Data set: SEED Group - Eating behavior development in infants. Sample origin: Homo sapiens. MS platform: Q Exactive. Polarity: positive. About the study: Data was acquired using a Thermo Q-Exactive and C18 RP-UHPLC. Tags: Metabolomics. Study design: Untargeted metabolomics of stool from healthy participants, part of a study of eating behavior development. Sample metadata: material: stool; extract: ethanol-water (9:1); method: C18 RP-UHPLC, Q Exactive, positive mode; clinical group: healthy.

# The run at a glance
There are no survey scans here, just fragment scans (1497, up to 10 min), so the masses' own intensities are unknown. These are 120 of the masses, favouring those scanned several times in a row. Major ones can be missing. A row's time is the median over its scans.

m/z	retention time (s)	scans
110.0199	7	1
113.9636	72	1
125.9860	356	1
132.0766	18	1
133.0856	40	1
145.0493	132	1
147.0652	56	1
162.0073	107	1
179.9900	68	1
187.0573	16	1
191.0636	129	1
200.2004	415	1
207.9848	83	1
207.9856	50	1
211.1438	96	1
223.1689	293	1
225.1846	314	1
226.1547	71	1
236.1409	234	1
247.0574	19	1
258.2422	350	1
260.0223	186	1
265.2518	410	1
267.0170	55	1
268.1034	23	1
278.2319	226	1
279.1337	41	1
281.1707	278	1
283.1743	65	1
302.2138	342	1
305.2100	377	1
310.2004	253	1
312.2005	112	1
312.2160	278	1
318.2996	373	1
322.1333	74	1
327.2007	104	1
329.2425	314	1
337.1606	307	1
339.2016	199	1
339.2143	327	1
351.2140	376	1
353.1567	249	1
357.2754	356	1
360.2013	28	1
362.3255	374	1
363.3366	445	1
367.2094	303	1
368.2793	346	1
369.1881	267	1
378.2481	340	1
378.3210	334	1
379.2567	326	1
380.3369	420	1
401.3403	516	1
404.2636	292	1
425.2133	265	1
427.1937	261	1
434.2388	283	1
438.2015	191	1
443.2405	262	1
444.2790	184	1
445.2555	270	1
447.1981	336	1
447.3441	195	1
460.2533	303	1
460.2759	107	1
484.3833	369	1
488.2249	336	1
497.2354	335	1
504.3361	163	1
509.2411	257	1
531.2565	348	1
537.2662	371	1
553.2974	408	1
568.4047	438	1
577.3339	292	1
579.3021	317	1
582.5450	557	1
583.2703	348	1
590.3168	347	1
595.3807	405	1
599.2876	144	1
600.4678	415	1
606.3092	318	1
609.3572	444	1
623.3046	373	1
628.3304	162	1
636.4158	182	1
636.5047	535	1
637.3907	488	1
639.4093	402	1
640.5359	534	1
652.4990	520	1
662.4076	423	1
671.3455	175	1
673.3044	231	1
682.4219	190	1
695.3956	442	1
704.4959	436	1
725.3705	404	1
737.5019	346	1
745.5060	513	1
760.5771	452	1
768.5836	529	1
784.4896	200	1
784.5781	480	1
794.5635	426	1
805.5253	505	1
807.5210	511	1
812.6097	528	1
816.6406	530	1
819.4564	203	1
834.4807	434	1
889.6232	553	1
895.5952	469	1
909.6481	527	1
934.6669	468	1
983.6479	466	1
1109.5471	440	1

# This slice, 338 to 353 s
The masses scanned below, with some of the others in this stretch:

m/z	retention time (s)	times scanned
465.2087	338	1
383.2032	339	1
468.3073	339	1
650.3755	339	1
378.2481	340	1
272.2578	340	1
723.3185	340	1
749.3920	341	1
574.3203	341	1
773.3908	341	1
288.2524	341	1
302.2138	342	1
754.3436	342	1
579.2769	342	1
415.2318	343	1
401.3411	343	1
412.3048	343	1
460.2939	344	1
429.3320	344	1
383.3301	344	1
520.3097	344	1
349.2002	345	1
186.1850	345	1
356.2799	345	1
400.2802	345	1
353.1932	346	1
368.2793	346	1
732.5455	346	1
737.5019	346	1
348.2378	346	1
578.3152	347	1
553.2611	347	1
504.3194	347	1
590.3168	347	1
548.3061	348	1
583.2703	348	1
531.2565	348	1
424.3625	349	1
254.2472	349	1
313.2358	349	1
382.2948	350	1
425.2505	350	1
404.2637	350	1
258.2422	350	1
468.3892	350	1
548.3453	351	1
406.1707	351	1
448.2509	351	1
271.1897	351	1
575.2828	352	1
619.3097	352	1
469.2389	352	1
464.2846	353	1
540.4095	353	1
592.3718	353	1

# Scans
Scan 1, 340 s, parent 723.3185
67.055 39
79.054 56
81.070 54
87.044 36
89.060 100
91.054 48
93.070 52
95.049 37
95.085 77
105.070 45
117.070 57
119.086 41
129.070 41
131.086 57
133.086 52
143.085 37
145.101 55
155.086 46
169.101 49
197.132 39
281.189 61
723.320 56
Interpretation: Ion C34H52NaO15+, likely [M+Na]+ of C34H52O15; structure open. Another ion of the same compound would help confirm this. Confidence 0.84.
Peaks:
- 67.055 C5H7+
- 79.054 C6H7+
- 81.070 C6H9+
- 87.044 C4H7O2+
- 89.060 C4H9O2+
- 91.054 C7H7+
- 93.070 C7H9+
- 95.049 C6H7O+
- 95.085 C7H11+
- 105.070 C8H9+
- 117.070 C9H9+
- 119.086 C9H11+
- 129.070 C10H9+
- 131.086 C10H11+
- 143.085 C11H11+
- 145.101 C11H13+
- 155.086 C12H11+
- 169.101 C13H13+
- 197.132 C15H17+
- 281.189 C20H25O+
- 723.320 C34H52NaO15+ precursor

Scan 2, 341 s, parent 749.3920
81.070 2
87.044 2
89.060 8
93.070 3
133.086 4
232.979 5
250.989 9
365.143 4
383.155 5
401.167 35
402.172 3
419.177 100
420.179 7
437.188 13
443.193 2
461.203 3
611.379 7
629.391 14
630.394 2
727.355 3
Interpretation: Fragments with one fitting formula: 89.060 C4H9O2+. Candidate ion formulas, none certain: C36H61O16+ 0.40. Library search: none.

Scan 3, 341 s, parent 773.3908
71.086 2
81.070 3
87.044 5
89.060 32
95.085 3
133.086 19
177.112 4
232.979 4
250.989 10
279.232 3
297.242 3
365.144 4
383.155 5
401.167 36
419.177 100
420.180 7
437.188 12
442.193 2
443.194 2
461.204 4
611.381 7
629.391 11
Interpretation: Fragments with one fitting formula: 89.060 C4H9O2+, 87.044 C4H7O2+. Possible markers: 89.060 (polyethylene glycol unit). No confident formula. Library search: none.

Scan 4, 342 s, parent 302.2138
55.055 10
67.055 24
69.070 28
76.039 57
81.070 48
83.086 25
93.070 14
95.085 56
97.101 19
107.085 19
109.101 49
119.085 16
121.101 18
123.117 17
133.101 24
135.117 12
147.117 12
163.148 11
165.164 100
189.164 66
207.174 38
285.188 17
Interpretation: Best ion formula, uncertain: C16H32NO2S+. A better scan would help confirm this. Confidence 0.78.
Peaks:
- 55.055 C4H7+
- 67.055 C5H7+
- 69.070 C5H9+
- 76.039 C2H6NO2+
- 81.070 C6H9+
- 83.086 C6H11+
- 93.070 C7H9+
- 95.085 C7H11+
- 97.101 C7H13+
- 107.085 C8H11+
- 109.101 C8H13+
- 119.085 C9H11+
- 121.101 C9H13+
- 123.117 C9H15+
- 135.117 C10H15+
- 147.117 C11H15+
- 163.148 C12H19+
- 165.164 C12H21+
- 189.164 C14H21+
- 207.174 C14H23O+
- 285.188 C16H29O2S+

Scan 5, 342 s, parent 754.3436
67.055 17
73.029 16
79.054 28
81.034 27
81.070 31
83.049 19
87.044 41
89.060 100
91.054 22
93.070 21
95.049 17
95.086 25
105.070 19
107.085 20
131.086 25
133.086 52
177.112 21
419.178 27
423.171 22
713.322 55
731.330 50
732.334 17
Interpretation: Fragments with one fitting formula: 131.086 C10H11+, 107.085 C8H11+, 105.070 C8H9+, 95.086 C7H11+, 93.070 C7H9+, 91.054 C7H7+, 89.060 C4H9O2+, 87.044 C4H7O2+, 81.070 C6H9+, 81.034 C5H5O+, 79.054 C6H7+, 73.029 C3H5O2+, 67.055 C5H7+. Possible markers: 91.054 (benzyl or tropylium), 89.060 (polyethylene glycol unit). Candidate ion formulas, none certain: C33H56NO18+ 0.33. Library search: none.

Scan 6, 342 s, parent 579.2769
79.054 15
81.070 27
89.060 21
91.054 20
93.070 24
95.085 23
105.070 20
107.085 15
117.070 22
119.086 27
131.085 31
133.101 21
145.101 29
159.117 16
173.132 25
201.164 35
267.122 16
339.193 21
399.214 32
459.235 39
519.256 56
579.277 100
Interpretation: Best ion formula, uncertain: C28H44NaO11+. Confidence 0.59.
Peaks:
- 79.054 C6H7+
- 81.070 C6H9+
- 89.060 C4H9O2+
- 91.054 C7H7+
- 93.070 C7H9+
- 95.085 C7H11+
- 105.070 C8H9+
- 107.085 C8H11+
- 117.070 C9H9+
- 119.086 C9H11+
- 131.085 C10H11+
- 145.101 C11H13+
- 159.117 C12H15+
- 173.132 C13H17+
- 201.164 C15H21+
- 267.122 C14H19O5+
- 339.193 C20H28NaO3+
- 399.214 C22H32NaO5+
- 519.256 C26H40NaO9+
- 579.277 C28H44NaO11+ precursor

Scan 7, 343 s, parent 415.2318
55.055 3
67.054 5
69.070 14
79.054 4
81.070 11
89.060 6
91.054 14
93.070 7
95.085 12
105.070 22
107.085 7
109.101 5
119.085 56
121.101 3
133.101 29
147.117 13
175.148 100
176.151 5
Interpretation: Ion C21H35O8+, likely [M+H]+ of C21H34O8; structure open. Confidence 0.89.
Structure candidates for C21H34O8 [M+H]+, most likely first:
- CC(=O)OC(C)C=CC1=C(C)CC(OC2OC(CO)C(O)C(O)C2O)CC1(C)C (in silico), p=0.11
- not listed, p=0.89
Peaks:
- 67.054 C5H7+
- 69.070 C5H9+
- 79.054 C6H7+
- 81.070 C6H9+
- 89.060 C4H9O2+
- 91.054 C7H7+
- 93.070 C7H9+
- 95.085 C7H11+
- 105.070 C8H9+
- 107.085 C8H11+
- 109.101 C8H13+
- 119.085 C9H11+
- 147.117 C11H15+
- 175.148 C13H19+

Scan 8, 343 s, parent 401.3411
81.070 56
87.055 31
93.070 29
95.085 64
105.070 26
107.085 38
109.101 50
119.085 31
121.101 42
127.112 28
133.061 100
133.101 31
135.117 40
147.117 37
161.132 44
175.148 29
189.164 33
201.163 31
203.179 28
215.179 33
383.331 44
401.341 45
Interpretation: Ion formula C27H45O2+; adduct and structure open. Confidence 0.92.
Peaks:
- 81.070 C6H9+
- 93.070 C7H9+
- 95.085 C7H11+
- 105.070 C8H9+
- 107.085 C8H11+
- 109.101 C8H13+
- 119.085 C9H11+
- 121.101 C9H13+
- 127.112 C8H15O+
- 135.117 C10H15+
- 147.117 C11H15+
- 161.132 C12H17+
- 175.148 C13H19+
- 189.164 C14H21+
- 201.163 C15H21+
- 203.179 C15H23+
- 215.179 C16H23+
- 383.331 C27H43O+
- 401.341 C27H45O2+ precursor

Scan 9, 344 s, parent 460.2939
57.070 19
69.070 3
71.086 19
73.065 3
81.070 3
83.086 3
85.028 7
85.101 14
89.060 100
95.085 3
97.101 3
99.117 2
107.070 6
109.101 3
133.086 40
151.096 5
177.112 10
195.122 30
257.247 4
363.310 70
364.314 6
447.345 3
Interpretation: Tentatively CCCCCCCCCCCCOCCOCCOCCOCCOS(=O)(=O)O or a related isomer (C20H42O8S, [M+NH4]+). Confidence 0.56. Likely class: Organic sulfuric acids and derivatives.
Peaks:
- 57.070 C4H9+
- 71.086 C5H11+
- 85.028 C4H5O2+
- 85.101 C6H13+
- 89.060 C4H9O2+
- 107.070 C4H11O3+
- 151.096 C6H15O4+
- 177.112 C8H17O4+
- 195.122 C8H19O5+
- 363.310 C20H43O5+

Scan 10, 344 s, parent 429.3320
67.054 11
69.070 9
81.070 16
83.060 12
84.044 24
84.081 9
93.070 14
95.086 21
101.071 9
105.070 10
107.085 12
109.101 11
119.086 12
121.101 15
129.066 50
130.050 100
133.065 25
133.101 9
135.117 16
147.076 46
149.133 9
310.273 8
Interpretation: Ion C23H45N2O5+, likely [M+H]+ of C23H44N2O5; structure open. Confidence 0.94. Likely class: Carboxylic acids and derivatives.
Peaks:
- 67.054 C5H7+
- 69.070 C5H9+
- 81.070 C6H9+
- 83.060 C4H7N2+
- 84.044 C4H6NO+
- 84.081 C5H10N+
- 93.070 C7H9+
- 95.086 C7H11+
- 101.071 C4H9N2O+
- 105.070 C8H9+
- 107.085 C8H11+
- 109.101 C8H13+
- 119.086 C9H11+
- 121.101 C9H13+
- 129.066 C5H9N2O2+
- 130.050 C5H8NO3+
- 133.065 C9H9O+
- 135.117 C10H15+
- 147.076 C5H11N2O3+
- 149.133 C11H17+
- 310.273 C19H36NO2+

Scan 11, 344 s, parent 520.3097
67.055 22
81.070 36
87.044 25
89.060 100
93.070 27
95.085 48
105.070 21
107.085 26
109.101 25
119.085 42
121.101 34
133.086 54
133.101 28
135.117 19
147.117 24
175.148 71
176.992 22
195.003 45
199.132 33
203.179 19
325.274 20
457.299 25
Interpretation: Best ion formula, uncertain: C23H47NNaO10+. Another ion of the same compound would help confirm this. Confidence 0.87.
Peaks:
- 67.055 C5H7+
- 81.070 C6H9+
- 87.044 C4H7O2+
- 89.060 C4H9O2+
- 93.070 C7H9+
- 95.085 C7H11+
- 105.070 C8H9+
- 107.085 C8H11+
- 109.101 C8H13+
- 119.085 C9H11+
- 121.101 C9H13+
- 135.117 C10H15+
- 147.117 C11H15+
- 175.148 C13H19+
- 199.132 C11H19O3+
- 203.179 C15H23+
- 325.274 C20H37O3+
- 457.299 C21H45O10+

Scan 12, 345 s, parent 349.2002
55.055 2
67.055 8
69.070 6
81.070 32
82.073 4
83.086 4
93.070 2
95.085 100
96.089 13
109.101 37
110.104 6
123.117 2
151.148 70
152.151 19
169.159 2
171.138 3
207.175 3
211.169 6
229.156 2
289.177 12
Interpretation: Best ion formula, uncertain: C20H29O5+. The call may need more than this one scan. Confidence 0.70.
Peaks:
- 67.055 C5H7+
- 69.070 C5H9+
- 81.070 C6H9+
- 95.085 C7H11+
- 109.101 C8H13+
- 151.148 C11H19+
- 211.169 C13H23O2+

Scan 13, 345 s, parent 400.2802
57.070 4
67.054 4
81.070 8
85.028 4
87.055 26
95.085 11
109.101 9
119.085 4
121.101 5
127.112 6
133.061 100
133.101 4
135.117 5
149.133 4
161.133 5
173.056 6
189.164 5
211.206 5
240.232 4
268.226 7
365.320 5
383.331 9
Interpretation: Tentatively CCCCCCCCCCCCCC(=O)NCC(=O)NC(CC(N)=O)C(=O)O or a related isomer (C20H37N3O5, [M+H]+). Confidence 0.65. Likely class: Carboxylic acids and derivatives.
Peaks:
- 57.070 C4H9+
- 67.054 C5H7+
- 81.070 C6H9+
- 85.028 C4H5O2+
- 87.055 C3H7N2O+
- 95.085 C7H11+
- 109.101 C8H13+
- 119.085 C9H11+
- 121.101 C9H13+
- 127.112 C8H15O+
- 133.061 C4H9N2O3+
- 135.117 C10H15+
- 149.133 C11H17+
- 161.133 C12H17+
- 173.056 C6H9N2O4+
- 189.164 C14H21+
- 211.206 C14H27O+
- 240.232 C15H30NO+
- 268.226 C16H30NO2+

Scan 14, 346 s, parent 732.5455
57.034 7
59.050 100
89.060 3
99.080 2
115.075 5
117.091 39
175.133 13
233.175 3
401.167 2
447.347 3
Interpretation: Best structure, with high confidence: PPG (12), CC(O)COC(C)COC(C)COC(C)COC(C)COC(C)COC(C)COC(C)COC(C)COC(C)COC(C)COC(C)CO (C36H74O13, [M+NH4]+). Confidence 0.95. Likely class: Organooxygen compounds.
Structure candidates for C36H74O13 [M+NH4]+, most likely first:
- PPG (12), CC(O)COC(C)COC(C)COC(C)COC(C)COC(C)COC(C)COC(C)COC(C)COC(C)COC(C)COC(C)CO, p=0.95
- not listed, p=0.05
Peaks:
- 57.034 C3H5O+
- 59.050 C3H7O+
- 115.075 C6H11O2+
- 117.091 C6H13O2+
- 175.133 C9H19O3+

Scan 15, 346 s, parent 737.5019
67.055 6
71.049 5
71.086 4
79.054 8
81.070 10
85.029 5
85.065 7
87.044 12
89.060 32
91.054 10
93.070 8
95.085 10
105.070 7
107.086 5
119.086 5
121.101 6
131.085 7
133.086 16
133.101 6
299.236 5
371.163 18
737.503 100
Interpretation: Appears at about the same time as scan 14, and together they fit one molecule, C36H74O13, as [M+NH4]+ there and [M+Na]+ here. [M+Na]+ of C36H74O13, probably PPG (12), CC(O)COC(C)COC(C)COC(C)COC(C)COC(C)COC(C)COC(C)COC(C)COC(C)COC(C)COC(C)CO. Confidence 0.75. Likely class: Organooxygen compounds. Another ion of the same compound would help confirm this.
Peaks:
- 67.055 C5H7+
- 71.049 C4H7O+
- 71.086 C5H11+
- 79.054 C6H7+
- 81.070 C6H9+
- 85.029 C4H5O2+
- 85.065 C5H9O+
- 87.044 C4H7O2+
- 89.060 C4H9O2+
- 91.054 C7H7+
- 93.070 C7H9+
- 95.085 C7H11+
- 105.070 C8H9+
- 107.086 C8H11+
- 119.086 C9H11+
- 121.101 C9H13+
- 131.085 C10H11+
- 299.236 C21H31O+
- 737.503 C36H74NaO13+ precursor

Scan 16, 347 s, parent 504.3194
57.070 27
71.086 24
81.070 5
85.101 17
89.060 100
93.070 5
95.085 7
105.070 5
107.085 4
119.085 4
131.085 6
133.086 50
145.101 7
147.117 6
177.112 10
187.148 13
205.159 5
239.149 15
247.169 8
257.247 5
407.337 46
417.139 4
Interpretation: Tentatively C12-alkyl-5-ethoxy-sulfate, CCCCCCCCCCCCOCCOCCOCCOCCOCCOS(=O)(=O)O or a related isomer (C22H46O9S, [M+NH4]+). A better scan would help confirm this. Confidence 0.53.
Peaks:
- 57.070 C4H9+
- 71.086 C5H11+
- 81.070 C6H9+
- 85.101 C6H13+
- 89.060 C4H9O2+
- 93.070 C7H9+
- 95.085 C7H11+
- 105.070 C8H9+
- 107.085 C8H11+
- 119.085 C9H11+
- 131.085 C10H11+
- 145.101 C11H13+
- 147.117 C11H15+
- 177.112 C8H17O4+
- 187.148 C14H19+
- 205.159 C14H21O+
- 239.149 C10H23O6+
- 247.169 C16H23O2+
- 257.247 C16H33O2+
- 407.337 C22H47O6+

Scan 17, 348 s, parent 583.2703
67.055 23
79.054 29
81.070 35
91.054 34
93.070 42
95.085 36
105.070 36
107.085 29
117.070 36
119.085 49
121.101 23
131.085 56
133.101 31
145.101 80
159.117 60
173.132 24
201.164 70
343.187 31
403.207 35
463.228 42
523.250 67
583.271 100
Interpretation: Ion C27H44NaO12+, likely [M+Na]+ of C27H44O12; structure open. Another ion of the same compound would help confirm this. Confidence 0.83.
Peaks:
- 67.055 C5H7+
- 79.054 C6H7+
- 81.070 C6H9+
- 91.054 C7H7+
- 93.070 C7H9+
- 95.085 C7H11+
- 105.070 C8H9+
- 107.085 C8H11+
- 117.070 C9H9+
- 119.085 C9H11+
- 121.101 C9H13+
- 131.085 C10H11+
- 145.101 C11H13+
- 159.117 C12H15+
- 173.132 C13H17+
- 201.164 C15H21+
- 343.187 C19H28NaO4+
- 403.207 C21H32NaO6+
- 463.228 C23H36NaO8+
- 523.250 C25H40NaO10+
- 583.271 C27H44NaO12+ precursor

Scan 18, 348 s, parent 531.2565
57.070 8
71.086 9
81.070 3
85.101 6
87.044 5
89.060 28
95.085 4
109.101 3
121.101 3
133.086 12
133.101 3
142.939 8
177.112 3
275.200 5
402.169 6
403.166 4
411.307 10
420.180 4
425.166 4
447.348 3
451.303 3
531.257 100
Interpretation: Elutes with scan 16, and the two masses fit one molecule, C22H46O9S, as [M+NH4]+ there and [M+2Na-H]+ here. From this scan alone: Fragments with one fitting formula: 121.101 C9H13+, 109.101 C8H13+, 95.085 C7H11+, 89.060 C4H9O2+, 87.044 C4H7O2+, 85.101 C6H13+, 81.070 C6H9+, 71.086 C5H11+, 57.070 C4H9+. Possible markers: 89.060 (polyethylene glycol unit). No confident formula. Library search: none.

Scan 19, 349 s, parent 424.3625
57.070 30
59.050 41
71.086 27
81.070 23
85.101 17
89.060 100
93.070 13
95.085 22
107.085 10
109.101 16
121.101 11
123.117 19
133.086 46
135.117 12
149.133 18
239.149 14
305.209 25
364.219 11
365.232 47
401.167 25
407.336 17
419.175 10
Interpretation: Tentatively Laureth-5, CCCCCCCCCCCCOCCOCCOCCOCCOCCO or a related isomer (C22H46O6, [M+NH4]+). Confidence 0.58.
Structure candidates for C22H46O6 [M+NH4]+, most likely first:
- Laureth-5, CCCCCCCCCCCCOCCOCCOCCOCCOCCO, p=0.45
- not listed, p=0.55
Peaks:
- 57.070 C4H9+
- 59.050 C3H7O+
- 71.086 C5H11+
- 81.070 C6H9+
- 85.101 C6H13+
- 93.070 C7H9+
- 95.085 C7H11+
- 107.085 C8H11+
- 109.101 C8H13+
- 121.101 C9H13+
- 123.117 C9H15+
- 135.117 C10H15+
- 149.133 C11H17+
- 239.149 C10H23O6+
- 407.336 C22H47O6+

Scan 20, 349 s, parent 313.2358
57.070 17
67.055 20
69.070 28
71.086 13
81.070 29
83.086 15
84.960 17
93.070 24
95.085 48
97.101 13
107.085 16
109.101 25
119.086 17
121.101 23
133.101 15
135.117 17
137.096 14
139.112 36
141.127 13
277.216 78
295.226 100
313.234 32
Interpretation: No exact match. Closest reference: 8-hydroxy-8-(3-octyloxiran-2-yl)octanoic acid, CCCCCCCCC1OC1C(O)CCCCCCC(=O)O ([M+H-H2O]+ 297.2424), shifted by +15.9949 (+O). 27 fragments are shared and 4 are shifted. That gives C18H33O4+. Treat the relationship as a lead only.
Peaks:
- 57.070 C4H9+
- 67.055 C5H7+
- 69.070 C5H9+
- 71.086 C5H11+
- 81.070 C6H9+
- 83.086 C6H11+
- 93.070 C7H9+
- 95.085 C7H11+
- 97.101 C7H13+
- 107.085 C8H11+
- 109.101 C8H13+
- 119.086 C9H11+
- 121.101 C9H13+
- 135.117 C10H15+
- 137.096 C9H13O+
- 139.112 C9H15O+
- 141.127 C9H17O+
- 277.216 C18H29O2+
- 295.226 C18H31O3+
- 313.234 C18H33O4+ precursor

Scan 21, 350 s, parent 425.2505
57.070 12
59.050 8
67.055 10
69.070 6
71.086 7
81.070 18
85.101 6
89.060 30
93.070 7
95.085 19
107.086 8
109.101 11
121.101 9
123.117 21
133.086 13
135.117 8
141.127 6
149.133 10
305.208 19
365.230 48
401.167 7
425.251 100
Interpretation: Ion C21H38NaO7+, likely [M+Na]+ of C21H38O7; structure open. A better scan would help confirm this. Confidence 0.84.
Peaks:
- 57.070 C4H9+
- 59.050 C3H7O+
- 67.055 C5H7+
- 69.070 C5H9+
- 71.086 C5H11+
- 81.070 C6H9+
- 85.101 C6H13+
- 89.060 C4H9O2+
- 93.070 C7H9+
- 95.085 C7H11+
- 107.086 C8H11+
- 109.101 C8H13+
- 121.101 C9H13+
- 123.117 C9H15+
- 135.117 C10H15+
- 141.127 C9H17O+
- 149.133 C11H17+
- 305.208 C17H30NaO3+
- 365.230 C19H34NaO5+
- 425.251 C21H38NaO7+ precursor

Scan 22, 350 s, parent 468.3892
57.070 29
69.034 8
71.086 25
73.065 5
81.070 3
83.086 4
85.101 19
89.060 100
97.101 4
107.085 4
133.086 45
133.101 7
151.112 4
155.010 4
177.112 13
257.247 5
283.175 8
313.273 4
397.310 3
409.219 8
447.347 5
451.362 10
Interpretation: Tentatively Hexaethylene glycol monododecyl ether, CCCCCCCCCCCCOCCOCCOCCOCCOCCOCCO or a related isomer (C24H50O7, [M+NH4]+). Confidence 0.55. Likely class: Organooxygen compounds.
Peaks:
- 57.070 C4H9+
- 69.034 C4H5O+
- 71.086 C5H11+
- 73.065 C4H9O+
- 85.101 C6H13+
- 107.085 C8H11+
- 257.247 C16H33O2+
- 283.175 C12H27O7+
- 451.362 C24H51O7+

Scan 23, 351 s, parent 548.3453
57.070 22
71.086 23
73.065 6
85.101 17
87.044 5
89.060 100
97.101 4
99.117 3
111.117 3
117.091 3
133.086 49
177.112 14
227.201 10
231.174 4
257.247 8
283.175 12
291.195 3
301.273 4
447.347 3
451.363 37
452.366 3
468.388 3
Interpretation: Tentatively CCCCCCCCCCCCOCCOCCOCCOCCOCCOCCOS(=O)(=O)O or a related isomer (C24H50O10S, [M+NH4]+). Confidence 0.58. Likely class: Organic sulfuric acids and derivatives.
Peaks:
- 57.070 C4H9+
- 71.086 C5H11+
- 73.065 C4H9O+
- 85.101 C6H13+
- 87.044 C4H7O2+
- 89.060 C4H9O2+
- 177.112 C8H17O4+
- 227.201 C14H27O2+
- 257.247 C16H33O2+
- 283.175 C12H27O7+
- 451.363 C24H51O7+

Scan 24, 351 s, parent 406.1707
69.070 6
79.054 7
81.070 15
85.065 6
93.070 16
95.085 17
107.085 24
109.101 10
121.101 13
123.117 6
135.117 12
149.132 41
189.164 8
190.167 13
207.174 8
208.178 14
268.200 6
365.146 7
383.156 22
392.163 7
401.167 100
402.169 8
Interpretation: Fragments with one fitting formula: 149.132 C11H17+, 135.117 C10H15+, 123.117 C9H15+, 121.101 C9H13+, 109.101 C8H13+, 107.085 C8H11+, 95.085 C7H11+, 93.070 C7H9+, 85.065 C5H9O+, 81.070 C6H9+, 79.054 C6H7+, 69.070 C5H9+. No confident formula. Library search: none.

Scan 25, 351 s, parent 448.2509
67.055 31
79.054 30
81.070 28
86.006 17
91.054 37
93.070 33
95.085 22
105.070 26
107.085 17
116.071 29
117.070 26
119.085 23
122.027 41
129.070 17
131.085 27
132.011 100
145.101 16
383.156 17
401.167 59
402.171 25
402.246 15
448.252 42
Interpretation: Losses from the precursor: CH2O2 to 402.246. Fragments with one fitting formula: 145.101 C11H13+, 131.085 C10H11+, 129.070 C10H9+, 119.085 C9H11+, 117.070 C9H9+, 116.071 C5H10NO2+, 107.085 C8H11+, 105.070 C8H9+, 95.085 C7H11+, 93.070 C7H9+, 91.054 C7H7+, 81.070 C6H9+, 79.054 C6H7+, 67.055 C5H7+. Possible markers: 91.054 (benzyl or tropylium). No confident formula. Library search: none.

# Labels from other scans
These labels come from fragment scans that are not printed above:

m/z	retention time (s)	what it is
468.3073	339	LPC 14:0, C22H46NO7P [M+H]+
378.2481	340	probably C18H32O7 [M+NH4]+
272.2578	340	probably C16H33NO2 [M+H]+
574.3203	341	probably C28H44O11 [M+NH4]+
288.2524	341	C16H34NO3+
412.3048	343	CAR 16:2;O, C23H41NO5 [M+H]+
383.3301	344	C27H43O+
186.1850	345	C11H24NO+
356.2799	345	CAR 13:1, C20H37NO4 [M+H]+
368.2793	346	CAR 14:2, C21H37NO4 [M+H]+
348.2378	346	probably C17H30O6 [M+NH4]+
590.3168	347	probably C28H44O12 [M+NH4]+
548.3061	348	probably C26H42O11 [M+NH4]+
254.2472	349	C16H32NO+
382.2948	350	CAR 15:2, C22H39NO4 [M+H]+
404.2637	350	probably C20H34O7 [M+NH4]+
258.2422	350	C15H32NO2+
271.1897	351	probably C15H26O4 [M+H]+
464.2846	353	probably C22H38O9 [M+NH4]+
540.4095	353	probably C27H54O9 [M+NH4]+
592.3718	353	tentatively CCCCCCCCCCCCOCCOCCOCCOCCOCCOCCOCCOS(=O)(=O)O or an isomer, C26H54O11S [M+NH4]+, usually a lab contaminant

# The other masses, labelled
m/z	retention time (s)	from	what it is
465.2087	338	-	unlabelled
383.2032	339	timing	probably [M+Na]+ of the molecule that gives 378.2481 (C18H32O7)
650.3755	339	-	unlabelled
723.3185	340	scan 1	probably C34H52O15 [M+Na]+
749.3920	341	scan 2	unlabelled
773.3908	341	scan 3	unlabelled
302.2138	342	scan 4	tentatively C16H32NO2S+
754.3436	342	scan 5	unlabelled
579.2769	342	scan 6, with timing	probably [M+Na]+ of the molecule that gives 574.3203 (C28H44O11)
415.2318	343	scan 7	probably C21H34O8 [M+H]+
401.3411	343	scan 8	C27H45O2+
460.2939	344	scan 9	tentatively CCCCCCCCCCCCOCCOCCOCCOCCOS(=O)(=O)O or an isomer, C20H42O8S [M+NH4]+, usually a lab contaminant
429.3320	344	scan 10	probably C23H44N2O5 [M+H]+
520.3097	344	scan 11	tentatively C23H47NNaO10+
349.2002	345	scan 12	tentatively C20H29O5+
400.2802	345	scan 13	tentatively CCCCCCCCCCCCCC(=O)NCC(=O)NC(CC(N)=O)C(=O)O or an isomer, C20H37N3O5 [M+H]+
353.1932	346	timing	probably [M+Na]+ of the molecule that gives 348.2378 (C17H30O6)
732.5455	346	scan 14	PPG (12), C36H74O13 [M+NH4]+, usually a lab contaminant
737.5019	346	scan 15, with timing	probably [M+Na]+ of the molecule that gives 732.5455 (PPG (12)), usually a lab contaminant
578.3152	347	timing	probably [M+NH4]+ of the molecule that gives 583.2703 (C27H44O12)
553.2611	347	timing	probably [M+Na]+ of the molecule that gives 548.3061 (C26H42O11)
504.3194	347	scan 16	tentatively C12-alkyl-5-ethoxy-sulfate or an isomer, C22H46O9S [M+NH4]+, usually a lab contaminant
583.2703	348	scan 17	probably C27H44O12 [M+Na]+
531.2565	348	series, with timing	probably [M+2Na-H]+ of the molecule that gives 504.3194 (tentatively C12-alkyl-5-ethoxy-sulfate or an isomer), usually a lab contaminant
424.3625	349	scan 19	tentatively Laureth-5 or an isomer, C22H46O6 [M+NH4]+, usually a lab contaminant
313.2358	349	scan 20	C18H33O4+
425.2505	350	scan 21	probably C21H38O7 [M+Na]+
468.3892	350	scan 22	tentatively Hexaethylene glycol monododecyl ether or an isomer, C24H50O7 [M+NH4]+, usually a lab contaminant
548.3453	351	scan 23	tentatively CCCCCCCCCCCCOCCOCCOCCOCCOCCOCCOS(=O)(=O)O or an isomer, C24H50O10S [M+NH4]+, usually a lab contaminant
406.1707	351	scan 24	unlabelled
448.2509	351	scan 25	unlabelled
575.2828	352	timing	probably [M+2Na-H]+ of the molecule that gives 548.3453 (tentatively CCCCCCCCCCCCOCCOCCOCCOCCOCCOCCOS(=O)(=O)O or an isomer), usually a lab contaminant
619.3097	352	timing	probably [M+2Na-H]+ of the molecule that gives 592.3718 (tentatively CCCCCCCCCCCCOCCOCCOCCOCCOCCOCCOCCOS(=O)(=O)O or an isomer), usually a lab contaminant
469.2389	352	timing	probably [M+Na]+ of the molecule that gives 464.2846 (C22H38O9)

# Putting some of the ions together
- At 340 s, 2 masses probably come from one molecule, C18H32O7: 378.2481 [M+NH4]+ and 383.2032 [M+Na]+.
- At 341 s, 2 masses probably come from one molecule, C28H44O11: 574.3203 [M+NH4]+ and 579.2769 [M+Na]+.
- At 346 s, 2 masses probably come from one molecule, PPG (12) (C36H74O13), usually a lab contaminant: 732.5455 [M+NH4]+ and 737.5019 [M+Na]+.
- At 346 s, 2 masses probably come from one molecule, C17H30O6: 348.2378 [M+NH4]+ and 353.1932 [M+Na]+.
- At 347 s, 2 masses probably come from one molecule, tentatively C12-alkyl-5-ethoxy-sulfate or an isomer (C22H46O9S), usually a lab contaminant: 504.3194 [M+NH4]+ and 531.2565 [M+2Na-H]+.
- At 348 s, 2 masses probably come from one molecule, C26H42O11: 548.3061 [M+NH4]+ and 553.2611 [M+Na]+.
- At 348 s, 2 masses probably come from one molecule, C27H44O12: 583.2703 [M+Na]+ and 578.3152 [M+NH4]+.
- At 351 s, 2 masses probably come from one molecule, tentatively CCCCCCCCCCCCOCCOCCOCCOCCOCCOCCOS(=O)(=O)O or an isomer (C24H50O10S), usually a lab contaminant: 548.3453 [M+NH4]+ and 575.2828 [M+2Na-H]+.
- At 353 s, 2 masses probably come from one molecule, C22H38O9: 464.2846 [M+NH4]+ and 469.2389 [M+Na]+.
- At 353 s, 2 masses probably come from one molecule, tentatively CCCCCCCCCCCCOCCOCCOCCOCCOCCOCCOCCOS(=O)(=O)O or an isomer (C26H54O11S), usually a lab contaminant: 592.3718 [M+NH4]+ and 619.3097 [M+2Na-H]+.